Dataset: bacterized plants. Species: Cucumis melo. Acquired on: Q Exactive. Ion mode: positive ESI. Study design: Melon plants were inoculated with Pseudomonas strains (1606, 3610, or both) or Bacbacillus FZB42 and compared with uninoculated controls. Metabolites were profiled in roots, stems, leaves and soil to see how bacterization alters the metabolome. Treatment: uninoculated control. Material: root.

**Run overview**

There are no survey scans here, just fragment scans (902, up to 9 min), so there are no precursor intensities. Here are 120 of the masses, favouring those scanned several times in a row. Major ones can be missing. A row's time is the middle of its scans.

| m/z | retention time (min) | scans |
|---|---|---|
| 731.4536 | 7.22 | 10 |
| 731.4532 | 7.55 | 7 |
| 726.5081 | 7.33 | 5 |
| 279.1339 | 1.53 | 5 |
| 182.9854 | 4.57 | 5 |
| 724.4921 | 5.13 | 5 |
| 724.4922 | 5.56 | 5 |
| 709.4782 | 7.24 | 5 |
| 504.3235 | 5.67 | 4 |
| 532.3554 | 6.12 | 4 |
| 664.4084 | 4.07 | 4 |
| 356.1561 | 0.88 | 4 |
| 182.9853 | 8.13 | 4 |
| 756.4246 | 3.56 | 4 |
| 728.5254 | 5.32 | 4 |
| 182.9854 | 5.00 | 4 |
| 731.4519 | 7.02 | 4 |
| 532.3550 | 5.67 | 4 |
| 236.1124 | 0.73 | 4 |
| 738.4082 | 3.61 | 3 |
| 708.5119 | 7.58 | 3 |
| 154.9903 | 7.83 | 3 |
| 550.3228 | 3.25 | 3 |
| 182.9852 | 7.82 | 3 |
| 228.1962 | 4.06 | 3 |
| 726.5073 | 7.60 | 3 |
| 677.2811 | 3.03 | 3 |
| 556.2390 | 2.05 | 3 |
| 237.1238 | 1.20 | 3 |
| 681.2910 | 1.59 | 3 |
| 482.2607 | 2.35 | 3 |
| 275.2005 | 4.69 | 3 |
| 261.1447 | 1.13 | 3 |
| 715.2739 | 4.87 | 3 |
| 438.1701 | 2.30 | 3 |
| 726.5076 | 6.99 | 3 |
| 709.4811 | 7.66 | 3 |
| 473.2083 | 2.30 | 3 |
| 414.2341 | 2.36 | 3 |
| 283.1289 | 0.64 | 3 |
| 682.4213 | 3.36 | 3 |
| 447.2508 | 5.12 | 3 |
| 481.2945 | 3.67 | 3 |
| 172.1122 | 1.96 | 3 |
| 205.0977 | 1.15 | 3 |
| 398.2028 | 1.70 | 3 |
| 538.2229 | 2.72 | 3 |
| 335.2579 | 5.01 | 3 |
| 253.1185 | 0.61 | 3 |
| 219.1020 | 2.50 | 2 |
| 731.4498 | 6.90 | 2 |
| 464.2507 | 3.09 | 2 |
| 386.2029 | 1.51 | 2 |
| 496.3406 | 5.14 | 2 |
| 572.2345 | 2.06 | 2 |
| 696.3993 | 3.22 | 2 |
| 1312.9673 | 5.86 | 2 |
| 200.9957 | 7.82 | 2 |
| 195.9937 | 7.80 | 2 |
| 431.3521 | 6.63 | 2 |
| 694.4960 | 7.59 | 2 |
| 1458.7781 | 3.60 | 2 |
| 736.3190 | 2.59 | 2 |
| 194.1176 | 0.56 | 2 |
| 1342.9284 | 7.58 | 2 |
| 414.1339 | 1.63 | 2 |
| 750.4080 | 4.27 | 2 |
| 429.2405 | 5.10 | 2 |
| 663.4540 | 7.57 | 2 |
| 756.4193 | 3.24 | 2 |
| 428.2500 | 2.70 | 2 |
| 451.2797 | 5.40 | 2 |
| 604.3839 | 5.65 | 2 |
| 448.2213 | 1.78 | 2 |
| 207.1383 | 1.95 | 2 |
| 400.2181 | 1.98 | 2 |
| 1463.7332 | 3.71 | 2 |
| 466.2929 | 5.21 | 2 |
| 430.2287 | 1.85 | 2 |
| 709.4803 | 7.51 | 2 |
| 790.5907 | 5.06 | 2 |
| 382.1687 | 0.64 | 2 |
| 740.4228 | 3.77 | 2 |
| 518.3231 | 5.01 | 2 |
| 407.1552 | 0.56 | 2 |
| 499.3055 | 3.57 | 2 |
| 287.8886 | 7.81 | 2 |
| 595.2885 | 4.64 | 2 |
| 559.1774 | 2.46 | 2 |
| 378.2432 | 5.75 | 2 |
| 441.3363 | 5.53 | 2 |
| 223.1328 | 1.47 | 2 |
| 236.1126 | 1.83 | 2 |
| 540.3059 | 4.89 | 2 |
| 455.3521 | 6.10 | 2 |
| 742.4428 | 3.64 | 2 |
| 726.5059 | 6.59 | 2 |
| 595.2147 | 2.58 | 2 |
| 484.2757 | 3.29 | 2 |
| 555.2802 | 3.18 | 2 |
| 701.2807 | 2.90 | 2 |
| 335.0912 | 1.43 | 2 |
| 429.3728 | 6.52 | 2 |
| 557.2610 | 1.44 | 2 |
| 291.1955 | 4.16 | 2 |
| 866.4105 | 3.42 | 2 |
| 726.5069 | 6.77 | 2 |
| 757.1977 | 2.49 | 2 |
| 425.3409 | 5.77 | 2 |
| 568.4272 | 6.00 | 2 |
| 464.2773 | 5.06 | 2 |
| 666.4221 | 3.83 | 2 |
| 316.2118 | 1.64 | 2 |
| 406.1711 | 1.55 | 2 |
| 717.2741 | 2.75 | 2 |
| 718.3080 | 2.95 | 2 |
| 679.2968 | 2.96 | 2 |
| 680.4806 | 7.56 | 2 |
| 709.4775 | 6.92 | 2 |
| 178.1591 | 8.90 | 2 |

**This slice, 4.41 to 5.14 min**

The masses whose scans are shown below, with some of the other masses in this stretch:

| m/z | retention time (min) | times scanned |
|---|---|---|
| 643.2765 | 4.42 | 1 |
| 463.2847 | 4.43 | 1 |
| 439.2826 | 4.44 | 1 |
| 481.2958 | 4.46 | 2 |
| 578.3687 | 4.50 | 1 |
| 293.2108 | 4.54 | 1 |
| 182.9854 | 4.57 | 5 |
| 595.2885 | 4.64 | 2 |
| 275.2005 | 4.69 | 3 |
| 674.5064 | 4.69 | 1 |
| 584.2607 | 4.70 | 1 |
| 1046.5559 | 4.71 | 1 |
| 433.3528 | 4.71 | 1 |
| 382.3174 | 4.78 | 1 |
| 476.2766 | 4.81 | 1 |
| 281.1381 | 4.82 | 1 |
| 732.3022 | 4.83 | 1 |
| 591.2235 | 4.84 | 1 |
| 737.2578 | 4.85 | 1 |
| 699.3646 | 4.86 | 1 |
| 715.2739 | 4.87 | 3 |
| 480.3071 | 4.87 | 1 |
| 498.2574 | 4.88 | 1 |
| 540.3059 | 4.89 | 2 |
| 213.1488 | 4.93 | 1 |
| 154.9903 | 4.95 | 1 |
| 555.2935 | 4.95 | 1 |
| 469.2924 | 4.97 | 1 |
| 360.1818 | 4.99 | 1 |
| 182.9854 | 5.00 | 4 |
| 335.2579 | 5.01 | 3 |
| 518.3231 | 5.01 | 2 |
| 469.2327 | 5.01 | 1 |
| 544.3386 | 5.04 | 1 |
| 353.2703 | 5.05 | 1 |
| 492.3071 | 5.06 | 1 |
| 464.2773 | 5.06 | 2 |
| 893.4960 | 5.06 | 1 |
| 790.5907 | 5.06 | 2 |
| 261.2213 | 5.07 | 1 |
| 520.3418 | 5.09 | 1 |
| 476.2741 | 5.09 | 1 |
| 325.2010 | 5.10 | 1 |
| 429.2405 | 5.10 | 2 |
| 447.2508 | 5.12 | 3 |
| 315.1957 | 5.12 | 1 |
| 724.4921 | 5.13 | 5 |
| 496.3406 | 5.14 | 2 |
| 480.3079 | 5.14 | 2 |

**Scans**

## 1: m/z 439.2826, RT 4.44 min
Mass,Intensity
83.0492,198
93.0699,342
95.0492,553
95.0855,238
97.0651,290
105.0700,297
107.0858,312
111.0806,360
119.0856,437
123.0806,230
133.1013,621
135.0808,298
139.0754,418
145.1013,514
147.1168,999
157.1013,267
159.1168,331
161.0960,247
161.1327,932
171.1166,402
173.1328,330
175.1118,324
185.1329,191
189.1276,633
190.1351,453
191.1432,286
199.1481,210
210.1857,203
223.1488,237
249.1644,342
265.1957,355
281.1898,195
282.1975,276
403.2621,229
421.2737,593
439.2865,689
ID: Ion formula C28H39O4+; adduct and structure open. Likely class: Steroids and steroid derivatives.
Annotated peaks:
  83.0492 C5H7O+
  93.0699 C7H9+
  95.0492 C6H7O+
  95.0855 C7H11+
  97.0651 C6H9O+
  105.0700 C8H9+
  107.0858 C8H11+
  111.0806 C7H11O+
  119.0856 C9H11+
  123.0806 C8H11O+
  133.1013 C10H13+
  135.0808 C9H11O+
  139.0754 C8H11O2+
  145.1013 C11H13+
  147.1168 C11H15+
  157.1013 C12H13+
  159.1168 C12H15+
  161.0960 C11H13O+
  161.1327 C12H17+
  171.1166 C13H15+
  173.1328 C13H17+
  175.1118 C12H15O+
  185.1329 C14H17+
  189.1276 C13H17O+
  190.1351 C13H18O+•
  191.1432 C13H19O+
  199.1481 C15H19+
  223.1488 C17H19+
  249.1644 C19H21+
  265.1957 C20H25+
  281.1898 C20H25O+
  282.1975 C20H26O+•
  403.2621 C28H35O2+
  421.2737 C28H37O3+
  439.2865 C28H39O4+ precursor

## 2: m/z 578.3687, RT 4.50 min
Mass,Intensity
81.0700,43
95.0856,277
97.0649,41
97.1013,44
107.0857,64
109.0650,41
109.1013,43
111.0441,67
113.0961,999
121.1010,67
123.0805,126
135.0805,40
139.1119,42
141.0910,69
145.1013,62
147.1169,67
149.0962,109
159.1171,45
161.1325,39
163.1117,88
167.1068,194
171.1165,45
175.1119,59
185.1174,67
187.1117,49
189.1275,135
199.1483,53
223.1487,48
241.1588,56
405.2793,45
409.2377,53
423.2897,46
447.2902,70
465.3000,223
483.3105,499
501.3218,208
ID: C32H48O8, seen as [M+NH4]+. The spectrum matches Dihydrocucurbitacin b, CC(=O)OC(C)(C)CCC(=O)C(C)(O)C1C(O)CC2(C)C3CC=C4C(CC(O)C(=O)C4(C)C)C3(C)C(=O)CC12C (MSI level 2). Class: Steroids and steroid derivatives.
Annotated peaks:
  81.0700 C6H9+
  95.0856 C7H11+
  97.0649 C6H9O+
  97.1013 C7H13+
  107.0857 C8H11+
  109.0650 C7H9O+
  109.1013 C8H13+
  111.0441 C6H7O2+
  113.0961 C7H13O+
  121.1010 C9H13+
  123.0805 C8H11O+
  135.0805 C9H11O+
  139.1119 C9H15O+
  141.0910 C8H13O2+
  145.1013 C11H13+
  147.1169 C11H15+
  149.0962 C10H13O+
  159.1171 C12H15+
  163.1117 C11H15O+
  167.1068 C10H15O2+
  171.1165 C13H15+
  175.1119 C12H15O+
  185.1174 C10H17O3+
  187.1117 C13H15O+
  189.1275 C13H17O+
  199.1483 C15H19+
  223.1487 C17H19+
  447.2902 C30H39O3+
  465.3000 C30H41O4+
  483.3105 C30H43O5+
  501.3218 C30H45O6+

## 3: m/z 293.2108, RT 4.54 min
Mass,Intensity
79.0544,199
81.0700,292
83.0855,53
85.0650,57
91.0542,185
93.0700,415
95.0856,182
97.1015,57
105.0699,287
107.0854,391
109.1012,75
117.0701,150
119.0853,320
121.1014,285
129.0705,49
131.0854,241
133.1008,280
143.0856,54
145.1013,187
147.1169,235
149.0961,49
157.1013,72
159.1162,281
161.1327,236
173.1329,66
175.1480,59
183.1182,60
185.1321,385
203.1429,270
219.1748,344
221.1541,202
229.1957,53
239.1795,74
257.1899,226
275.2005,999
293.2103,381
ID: Ion formula C18H29O3+; adduct and structure open.
Annotated peaks:
  79.0544 C6H7+
  81.0700 C6H9+
  83.0855 C6H11+
  85.0650 C5H9O+
  91.0542 C7H7+
  93.0700 C7H9+
  95.0856 C7H11+
  97.1015 C7H13+
  105.0699 C8H9+
  107.0854 C8H11+
  109.1012 C8H13+
  117.0701 C9H9+
  119.0853 C9H11+
  121.1014 C9H13+
  129.0705 C10H9+
  131.0854 C10H11+
  133.1008 C10H13+
  143.0856 C11H11+
  145.1013 C11H13+
  147.1169 C11H15+
  149.0961 C10H13O+
  157.1013 C12H13+
  159.1162 C12H15+
  161.1327 C12H17+
  173.1329 C13H17+
  175.1480 C13H19+
  203.1429 C14H19O+
  219.1748 C15H23O+
  221.1541 C14H21O2+
  229.1957 C17H25+
  239.1795 C18H23+
  257.1899 C18H25O+
  275.2005 C18H27O2+
  293.2103 C18H29O3+ precursor

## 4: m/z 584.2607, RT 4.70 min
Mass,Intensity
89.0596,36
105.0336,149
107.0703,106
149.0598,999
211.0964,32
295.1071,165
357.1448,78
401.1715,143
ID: Ion formula probably C30H38N3O9+.
Annotated peaks:
  105.0336 C7H5O+
  107.0703 C4H11O3+
  149.0598 C9H9O2+
  295.1071 C17H15N2O3+
  357.1448 C19H21N2O5+
  401.1715 C21H25N2O6+

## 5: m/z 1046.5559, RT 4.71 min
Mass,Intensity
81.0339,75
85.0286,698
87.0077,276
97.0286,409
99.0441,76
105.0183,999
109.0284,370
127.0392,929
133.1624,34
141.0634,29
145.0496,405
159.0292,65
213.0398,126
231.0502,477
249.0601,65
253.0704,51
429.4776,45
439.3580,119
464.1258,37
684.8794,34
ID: Likely formula C51H80O21 ([M+NH4]+, ion C51H84NO21+). Likely class: Prenol lipids.
Annotated peaks:
  81.0339 C5H5O+
  85.0286 C4H5O2+
  87.0077 C3H3O3+
  97.0286 C5H5O2+
  99.0441 C5H7O2+
  105.0183 C3H5O4+
  109.0284 C6H5O2+
  127.0392 C6H7O3+
  145.0496 C6H9O4+
  159.0292 C6H7O5+
  213.0398 C9H9O6+
  231.0502 C9H11O7+
  249.0601 C9H13O8+
  253.0704 C12H13O6+
  439.3580 C30H47O2+

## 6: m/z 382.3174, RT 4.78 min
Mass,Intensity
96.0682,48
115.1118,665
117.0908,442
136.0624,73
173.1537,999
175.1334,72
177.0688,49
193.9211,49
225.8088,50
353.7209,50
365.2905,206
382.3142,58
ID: Likely formula C19H40O6 ([M+NH4]+, ion C19H44NO6+). Likely class: Organooxygen compounds.
Candidates for C19H40O6 [M+NH4]+, with the chance of each:
  5,8,11,14-tetramethyl-4,7,10,13,16-pentaoxaicosan-2-ol, CCCCOCC(C)OCC(C)OCC(C)OCC(C)OCC(C)O (0.47)
  CCCCOC(C)COC(C)COC(C)COC(C)COC(C)CO (0.11)
  CC(C)COC(C)COC(C)COC(C)COC(C)COC(C)CO (0.09)
  other (0.33)
Annotated peaks:
  115.1118 C7H15O+
  117.0908 C6H13O2+
  173.1537 C10H21O2+
  175.1334 C9H19O3+
  365.2905 C19H41O6+
  382.3142 C19H44NO6+ precursor

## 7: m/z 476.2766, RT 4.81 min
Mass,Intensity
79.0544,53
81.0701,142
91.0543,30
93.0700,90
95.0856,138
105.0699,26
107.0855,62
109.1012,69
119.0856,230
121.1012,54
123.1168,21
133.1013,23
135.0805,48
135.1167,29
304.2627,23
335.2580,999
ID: LPE 18:3, C23H42NO7P, [M+H]+; lysophosphatidylethanolamine by its class-specific fragments.
Annotated peaks:
  79.0544 C6H7+
  81.0701 C6H9+
  93.0700 C7H9+
  95.0856 C7H11+
  107.0855 C8H11+
  109.1012 C8H13+
  119.0856 C9H11+
  121.1012 C9H13+
  135.0805 C9H11O+
  335.2580 C21H35O3+

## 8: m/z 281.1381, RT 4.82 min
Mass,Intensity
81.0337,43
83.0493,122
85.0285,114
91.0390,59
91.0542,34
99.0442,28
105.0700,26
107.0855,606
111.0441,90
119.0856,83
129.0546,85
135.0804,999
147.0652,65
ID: Ion formula C15H21O5+; adduct and structure open.
Candidates for C15H22O6 [M+H-H2O]+, with the chance of each:
  Cc1ccc(C2OC(CO)C(O)C(C(O)CO)O2)cc1C (0.09)
  Cc1ccc(C2OCC(O)C(C(O)C(O)CO)O2)c(C)c1 (0.05)
  other (0.86)
Annotated peaks:
  81.0337 C5H5O+
  83.0493 C5H7O+
  85.0285 C4H5O2+
  91.0390 C3H7O3+
  107.0855 C8H11+
  111.0441 C6H7O2+
  119.0856 C9H11+
  129.0546 C6H9O3+
  135.0804 C9H11O+
  147.0652 C6H11O4+

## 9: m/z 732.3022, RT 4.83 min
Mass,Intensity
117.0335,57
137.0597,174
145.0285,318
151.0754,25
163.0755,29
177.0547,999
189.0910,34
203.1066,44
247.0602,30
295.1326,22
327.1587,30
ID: Tentatively COc1cc(C=CC(=O)OCC(Cc2ccc(O)c(OC)c2)C(COC(=O)C=Cc2ccc(O)c(OC)c2)Cc2ccc(O)c(OC)c2)ccc1O (C40H42O12, [M+NH4]+). Likely class: Dibenzylbutane lignans.
Candidates for C40H42O12 [M+NH4]+, with the chance of each:
  COc1cc(C=CC(=O)OCC(Cc2ccc(O)c(OC)c2)C(COC(=O)C=Cc2ccc(O)c(OC)c2)Cc2ccc(O)c(OC)c2)ccc1O (0.65)
  COc1ccc(C=CC(=O)OCC(Cc2ccc(O)c(OC)c2)C(COC(=O)C=Cc2ccc(O)c(OC)c2)Cc2ccc(O)c(OC)c2)cc1O (0.07)
  other (0.28)
Annotated peaks:
  117.0335 C8H5O+
  137.0597 C8H9O2+
  145.0285 C9H5O2+
  177.0547 C10H9O3+
  203.1066 C13H15O2+

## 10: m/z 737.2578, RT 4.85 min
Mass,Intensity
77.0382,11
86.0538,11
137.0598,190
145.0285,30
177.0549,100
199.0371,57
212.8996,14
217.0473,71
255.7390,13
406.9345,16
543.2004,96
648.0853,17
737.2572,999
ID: Elutes with scan 9, and the two masses fit one molecule, C40H42O12, as [M+NH4]+ there and [M+Na]+ here. So this ion is probably C40H42NaO12+.
Candidates for C40H42O12 [M+Na]+, with the chance of each:
  COc1cc(C=CC(=O)OCC(Cc2ccc(O)c(OC)c2)C(COC(=O)C=Cc2ccc(O)c(OC)c2)Cc2ccc(O)c(OC)c2)ccc1O (0.44)
  other (0.56)
Annotated peaks:
  77.0382 C6H5+
  137.0598 C8H9O2+
  145.0285 C9H5O2+
  177.0549 C10H9O3+
  199.0371 C10H8NaO3+
  217.0473 C10H10NaO4+
  737.2572 C40H42NaO12+ precursor

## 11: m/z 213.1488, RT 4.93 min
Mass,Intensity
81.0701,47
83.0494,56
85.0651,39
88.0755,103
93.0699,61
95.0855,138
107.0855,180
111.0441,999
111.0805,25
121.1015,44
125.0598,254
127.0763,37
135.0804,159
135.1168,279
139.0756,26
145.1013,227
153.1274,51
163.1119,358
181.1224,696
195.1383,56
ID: Ion formula C12H21O3+; adduct and structure open.
Annotated peaks:
  81.0701 C6H9+
  83.0494 C5H7O+
  93.0699 C7H9+
  95.0855 C7H11+
  107.0855 C8H11+
  111.0441 C6H7O2+
  121.1015 C9H13+
  125.0598 C7H9O2+
  135.0804 C9H11O+
  135.1168 C10H15+
  145.1013 C11H13+
  153.1274 C10H17O+
  163.1119 C11H15O+
  181.1224 C11H17O2+
  195.1383 C12H19O2+

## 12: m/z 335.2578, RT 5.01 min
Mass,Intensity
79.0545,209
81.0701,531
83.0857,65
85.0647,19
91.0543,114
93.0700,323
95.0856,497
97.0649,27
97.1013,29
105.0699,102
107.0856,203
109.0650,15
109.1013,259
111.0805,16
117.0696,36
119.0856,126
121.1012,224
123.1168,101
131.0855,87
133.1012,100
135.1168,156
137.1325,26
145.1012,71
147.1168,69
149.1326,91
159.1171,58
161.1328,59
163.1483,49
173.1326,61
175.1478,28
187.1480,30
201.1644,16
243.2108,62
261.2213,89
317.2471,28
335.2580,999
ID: Ion formula C21H35O3+; adduct and structure open.
Annotated peaks:
  79.0545 C6H7+
  81.0701 C6H9+
  83.0857 C6H11+
  91.0543 C7H7+
  93.0700 C7H9+
  95.0856 C7H11+
  97.0649 C6H9O+
  97.1013 C7H13+
  105.0699 C8H9+
  107.0856 C8H11+
  109.1013 C8H13+
  117.0696 C9H9+
  119.0856 C9H11+
  121.1012 C9H13+
  123.1168 C9H15+
  131.0855 C10H11+
  133.1012 C10H13+
  135.1168 C10H15+
  137.1325 C10H17+
  145.1012 C11H13+
  147.1168 C11H15+
  149.1326 C11H17+
  159.1171 C12H15+
  161.1328 C12H17+
  163.1483 C12H19+
  173.1326 C13H17+
  175.1478 C13H19+
  187.1480 C14H19+
  243.2108 C18H27+
  261.2213 C18H29O+
  317.2471 C21H33O2+
  335.2580 C21H35O3+ precursor

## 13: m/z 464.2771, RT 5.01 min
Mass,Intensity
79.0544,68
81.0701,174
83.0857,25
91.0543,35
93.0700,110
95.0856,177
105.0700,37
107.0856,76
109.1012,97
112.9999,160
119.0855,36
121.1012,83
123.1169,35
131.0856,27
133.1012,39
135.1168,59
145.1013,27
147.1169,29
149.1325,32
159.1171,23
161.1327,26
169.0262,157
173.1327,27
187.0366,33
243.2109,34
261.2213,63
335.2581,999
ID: Ion formula C22H43NO7P+; adduct and structure open. Likely class: Glycerophospholipids.
Annotated peaks:
  79.0544 C6H7+
  81.0701 C6H9+
  93.0700 C7H9+
  95.0856 C7H11+
  107.0856 C8H11+
  109.1012 C8H13+
  112.9999 CH6O4P+
  121.1012 C9H13+
  135.1168 C10H15+
  169.0262 C4H10O5P+
  261.2213 C18H29O+
  335.2581 C21H35O3+

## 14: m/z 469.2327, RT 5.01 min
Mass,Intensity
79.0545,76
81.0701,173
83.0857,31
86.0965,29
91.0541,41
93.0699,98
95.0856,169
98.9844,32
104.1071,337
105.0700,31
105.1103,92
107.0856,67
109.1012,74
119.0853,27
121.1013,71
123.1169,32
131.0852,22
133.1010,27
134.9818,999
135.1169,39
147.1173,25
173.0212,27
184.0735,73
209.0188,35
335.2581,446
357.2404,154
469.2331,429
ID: Likely formula C22H39O7P ([M+Na]+, ion C22H39NaO7P+).
Annotated peaks:
  79.0545 C6H7+
  81.0701 C6H9+
  91.0541 C7H7+
  93.0699 C7H9+
  95.0856 C7H11+
  107.0856 C8H11+
  109.1012 C8H13+
  121.1013 C9H13+
  134.9818 CH5NaO4P+
  335.2581 C21H35O3+
  469.2331 C22H39NaO7P+ precursor

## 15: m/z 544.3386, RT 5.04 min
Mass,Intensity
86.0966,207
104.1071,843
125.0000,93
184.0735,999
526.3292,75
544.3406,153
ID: [M+H]+ of LPC 20:4, C28H50NO7P (rule-based lipid annotation).
Annotated peaks:
  86.0966 C5H12N+
  104.1071 C5H14NO+
  125.0000 C2H6O4P+
  184.0735 C5H15NO4P+
  526.3292 C28H49NO6P+
  544.3406 C28H51NO7P+ precursor

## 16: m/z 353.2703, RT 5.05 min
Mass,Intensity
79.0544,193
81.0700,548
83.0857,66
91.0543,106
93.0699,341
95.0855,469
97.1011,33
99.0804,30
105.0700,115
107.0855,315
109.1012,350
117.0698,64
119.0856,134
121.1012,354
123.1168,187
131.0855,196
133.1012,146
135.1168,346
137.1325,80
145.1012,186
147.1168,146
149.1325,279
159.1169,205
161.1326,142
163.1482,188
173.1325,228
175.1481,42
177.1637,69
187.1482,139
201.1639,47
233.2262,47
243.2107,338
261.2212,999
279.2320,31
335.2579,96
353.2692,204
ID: Ion formula C21H37O4+; adduct and structure open. Likely class: Fatty Acyls.
Annotated peaks:
  79.0544 C6H7+
  81.0700 C6H9+
  83.0857 C6H11+
  91.0543 C7H7+
  93.0699 C7H9+
  95.0855 C7H11+
  105.0700 C8H9+
  107.0855 C8H11+
  109.1012 C8H13+
  117.0698 C9H9+
  119.0856 C9H11+
  121.1012 C9H13+
  123.1168 C9H15+
  131.0855 C10H11+
  133.1012 C10H13+
  135.1168 C10H15+
  137.1325 C10H17+
  145.1012 C11H13+
  147.1168 C11H15+
  149.1325 C11H17+
  159.1169 C12H15+
  161.1326 C12H17+
  163.1482 C12H19+
  173.1325 C13H17+
  175.1481 C13H19+
  177.1637 C13H21+
  187.1482 C14H19+
  233.2262 C17H29+
  243.2107 C18H27+
  261.2212 C18H29O+
  335.2579 C21H35O3+
  353.2692 C21H37O4+ precursor

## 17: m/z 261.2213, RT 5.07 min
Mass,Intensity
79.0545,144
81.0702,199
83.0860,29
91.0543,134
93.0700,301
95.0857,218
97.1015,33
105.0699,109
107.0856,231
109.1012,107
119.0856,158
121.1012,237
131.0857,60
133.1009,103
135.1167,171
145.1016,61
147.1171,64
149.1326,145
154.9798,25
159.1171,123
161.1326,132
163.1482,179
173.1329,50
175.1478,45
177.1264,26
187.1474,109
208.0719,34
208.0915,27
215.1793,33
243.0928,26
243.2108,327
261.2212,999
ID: Ion formula C18H29O+; adduct and structure open. Likely class: Fatty Acyls.
Annotated peaks:
  79.0545 C6H7+
  81.0702 C6H9+
  83.0860 C6H11+
  91.0543 C7H7+
  93.0700 C7H9+
  95.0857 C7H11+
  97.1015 C7H13+
  105.0699 C8H9+
  107.0856 C8H11+
  109.1012 C8H13+
  119.0856 C9H11+
  121.1012 C9H13+
  131.0857 C10H11+
  133.1009 C10H13+
  135.1167 C10H15+
  145.1016 C11H13+
  147.1171 C11H15+
  149.1326 C11H17+
  159.1171 C12H15+
  161.1326 C12H17+
  163.1482 C12H19+
  173.1329 C13H17+
  175.1478 C13H19+
  177.1264 C12H17O+
  187.1474 C14H19+
  215.1793 C16H23+
  243.2108 C18H27+
  261.2212 C18H29O+ precursor

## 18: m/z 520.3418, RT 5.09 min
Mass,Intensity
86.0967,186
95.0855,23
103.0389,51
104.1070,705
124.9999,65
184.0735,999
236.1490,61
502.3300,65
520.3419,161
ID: [M+H]+ of LPC 18:2, C26H50NO7P (rule-based lipid annotation).
Annotated peaks:
  86.0967 C5H12N+
  103.0389 C4H7O3+
  104.1070 C5H14NO+
  124.9999 C2H6O4P+
  184.0735 C5H15NO4P+
  502.3300 C26H49NO6P+
  520.3419 C26H51NO7P+ precursor

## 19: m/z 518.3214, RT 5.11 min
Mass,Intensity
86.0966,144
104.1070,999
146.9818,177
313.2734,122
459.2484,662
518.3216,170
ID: [M+Na]+ of LPC 16:0, C24H50NO7P; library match, given at the level the spectrum supports. (lysophosphatidylcholine).
Annotated peaks:
  86.0966 C5H12N+
  104.1070 C5H14NO+
  146.9818 C2H5NaO4P+
  313.2734 C19H37O3+
  459.2484 C21H41NaO7P+
  518.3216 C24H50NNaO7P+ precursor

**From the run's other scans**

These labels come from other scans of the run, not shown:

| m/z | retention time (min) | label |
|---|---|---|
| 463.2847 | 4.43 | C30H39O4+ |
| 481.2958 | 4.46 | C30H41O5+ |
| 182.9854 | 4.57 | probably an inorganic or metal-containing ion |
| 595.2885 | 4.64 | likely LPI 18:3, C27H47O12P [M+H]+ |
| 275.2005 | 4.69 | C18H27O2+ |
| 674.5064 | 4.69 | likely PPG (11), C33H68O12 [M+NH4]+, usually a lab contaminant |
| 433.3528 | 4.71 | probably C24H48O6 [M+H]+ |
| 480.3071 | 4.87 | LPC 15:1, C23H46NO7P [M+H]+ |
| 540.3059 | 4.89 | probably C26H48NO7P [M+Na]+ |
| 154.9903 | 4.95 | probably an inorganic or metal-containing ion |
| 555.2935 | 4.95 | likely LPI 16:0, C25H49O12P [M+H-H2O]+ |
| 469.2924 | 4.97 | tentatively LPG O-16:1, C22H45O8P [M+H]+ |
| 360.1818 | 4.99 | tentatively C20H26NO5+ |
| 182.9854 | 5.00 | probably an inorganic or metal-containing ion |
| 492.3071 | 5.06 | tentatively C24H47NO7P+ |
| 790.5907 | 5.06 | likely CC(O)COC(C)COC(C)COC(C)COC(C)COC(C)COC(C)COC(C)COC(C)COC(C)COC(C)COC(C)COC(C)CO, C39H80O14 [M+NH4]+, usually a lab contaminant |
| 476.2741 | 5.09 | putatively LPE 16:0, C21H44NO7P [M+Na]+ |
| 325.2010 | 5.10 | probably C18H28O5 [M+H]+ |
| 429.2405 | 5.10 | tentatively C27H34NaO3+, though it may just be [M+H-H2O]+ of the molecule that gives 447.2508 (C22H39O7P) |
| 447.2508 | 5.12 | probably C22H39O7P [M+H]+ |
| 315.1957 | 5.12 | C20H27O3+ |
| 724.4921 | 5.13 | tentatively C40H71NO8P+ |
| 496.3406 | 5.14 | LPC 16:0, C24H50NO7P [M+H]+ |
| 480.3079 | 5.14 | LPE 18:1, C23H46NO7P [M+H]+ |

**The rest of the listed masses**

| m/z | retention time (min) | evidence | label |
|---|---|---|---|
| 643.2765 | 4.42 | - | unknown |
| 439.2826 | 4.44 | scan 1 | C28H39O4+ |
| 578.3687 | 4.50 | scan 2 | putatively Dihydrocucurbitacin b, C32H48O8 [M+NH4]+ |
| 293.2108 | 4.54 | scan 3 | C18H29O3+ |
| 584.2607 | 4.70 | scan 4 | tentatively C30H38N3O9+ |
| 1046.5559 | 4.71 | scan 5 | probably C51H80O21 [M+NH4]+ |
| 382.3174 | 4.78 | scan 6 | probably C19H40O6 [M+NH4]+ |
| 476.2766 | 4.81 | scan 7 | LPE 18:3, C23H42NO7P [M+H]+ |
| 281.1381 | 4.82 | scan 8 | C15H21O5+ |
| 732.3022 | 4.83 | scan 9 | tentatively COc1cc(C=CC(=O)OCC(Cc2ccc(O)c(OC)c2)C(COC(=O)C=Cc2ccc(O)c(OC)c2)Cc2ccc(O)c(OC)c2)ccc1O, C40H42O12 [M+NH4]+ |
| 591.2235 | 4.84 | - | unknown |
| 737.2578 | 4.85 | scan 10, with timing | probably [M+Na]+ of the molecule that gives 732.3022 (C40H42O12) |
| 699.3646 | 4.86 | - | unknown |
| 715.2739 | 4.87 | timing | probably [M+H]+ of the molecule that gives 732.3022 (C40H42O12) |
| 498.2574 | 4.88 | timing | probably [M+Na]+ of the molecule that gives 476.2766 (LPE 18:3) |
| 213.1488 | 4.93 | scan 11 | C12H21O3+ |
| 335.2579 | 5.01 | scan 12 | C21H35O3+ |
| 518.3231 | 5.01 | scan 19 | putatively LPC 16:0, C24H50NO7P [M+Na]+ |
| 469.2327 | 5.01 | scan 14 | probably C22H39O7P [M+Na]+ |
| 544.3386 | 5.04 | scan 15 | LPC 20:4, C28H50NO7P [M+H]+ |
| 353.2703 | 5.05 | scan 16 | C21H37O4+ |
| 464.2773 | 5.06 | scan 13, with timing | probably [M+NH4]+ of the molecule that gives 469.2327 (C22H39O7P) |
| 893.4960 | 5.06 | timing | probably [2M+H]+ of the molecule that gives 447.2508 (C22H39O7P) |
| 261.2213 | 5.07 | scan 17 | C18H29O+ |
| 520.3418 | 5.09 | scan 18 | LPC 18:2, C26H50NO7P [M+H]+ |

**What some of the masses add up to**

- At 4.81 min, 2 masses probably come from one molecule, LPE 18:3 (C23H42NO7P): 476.2766 [M+H]+ and 498.2574 [M+Na]+.
- At 4.83 min, 3 masses probably come from one molecule, tentatively COc1cc(C=CC(=O)OCC(Cc2ccc(O)c(OC)c2)C(COC(=O)C=Cc2ccc(O)c(OC)c2)Cc2ccc(O)c(OC)c2)ccc1O (C40H42O12): 732.3022 [M+NH4]+, 715.2739 [M+H]+ and 737.2578 [M+Na]+.
- At 5.01 min, 2 masses probably come from one molecule, C22H39O7P: 469.2327 [M+Na]+ and 464.2773 [M+NH4]+.
- At 5.12 min, 2 masses probably come from one molecule, C22H39O7P: 447.2508 [M+H]+ and 893.4960 [2M+H]+.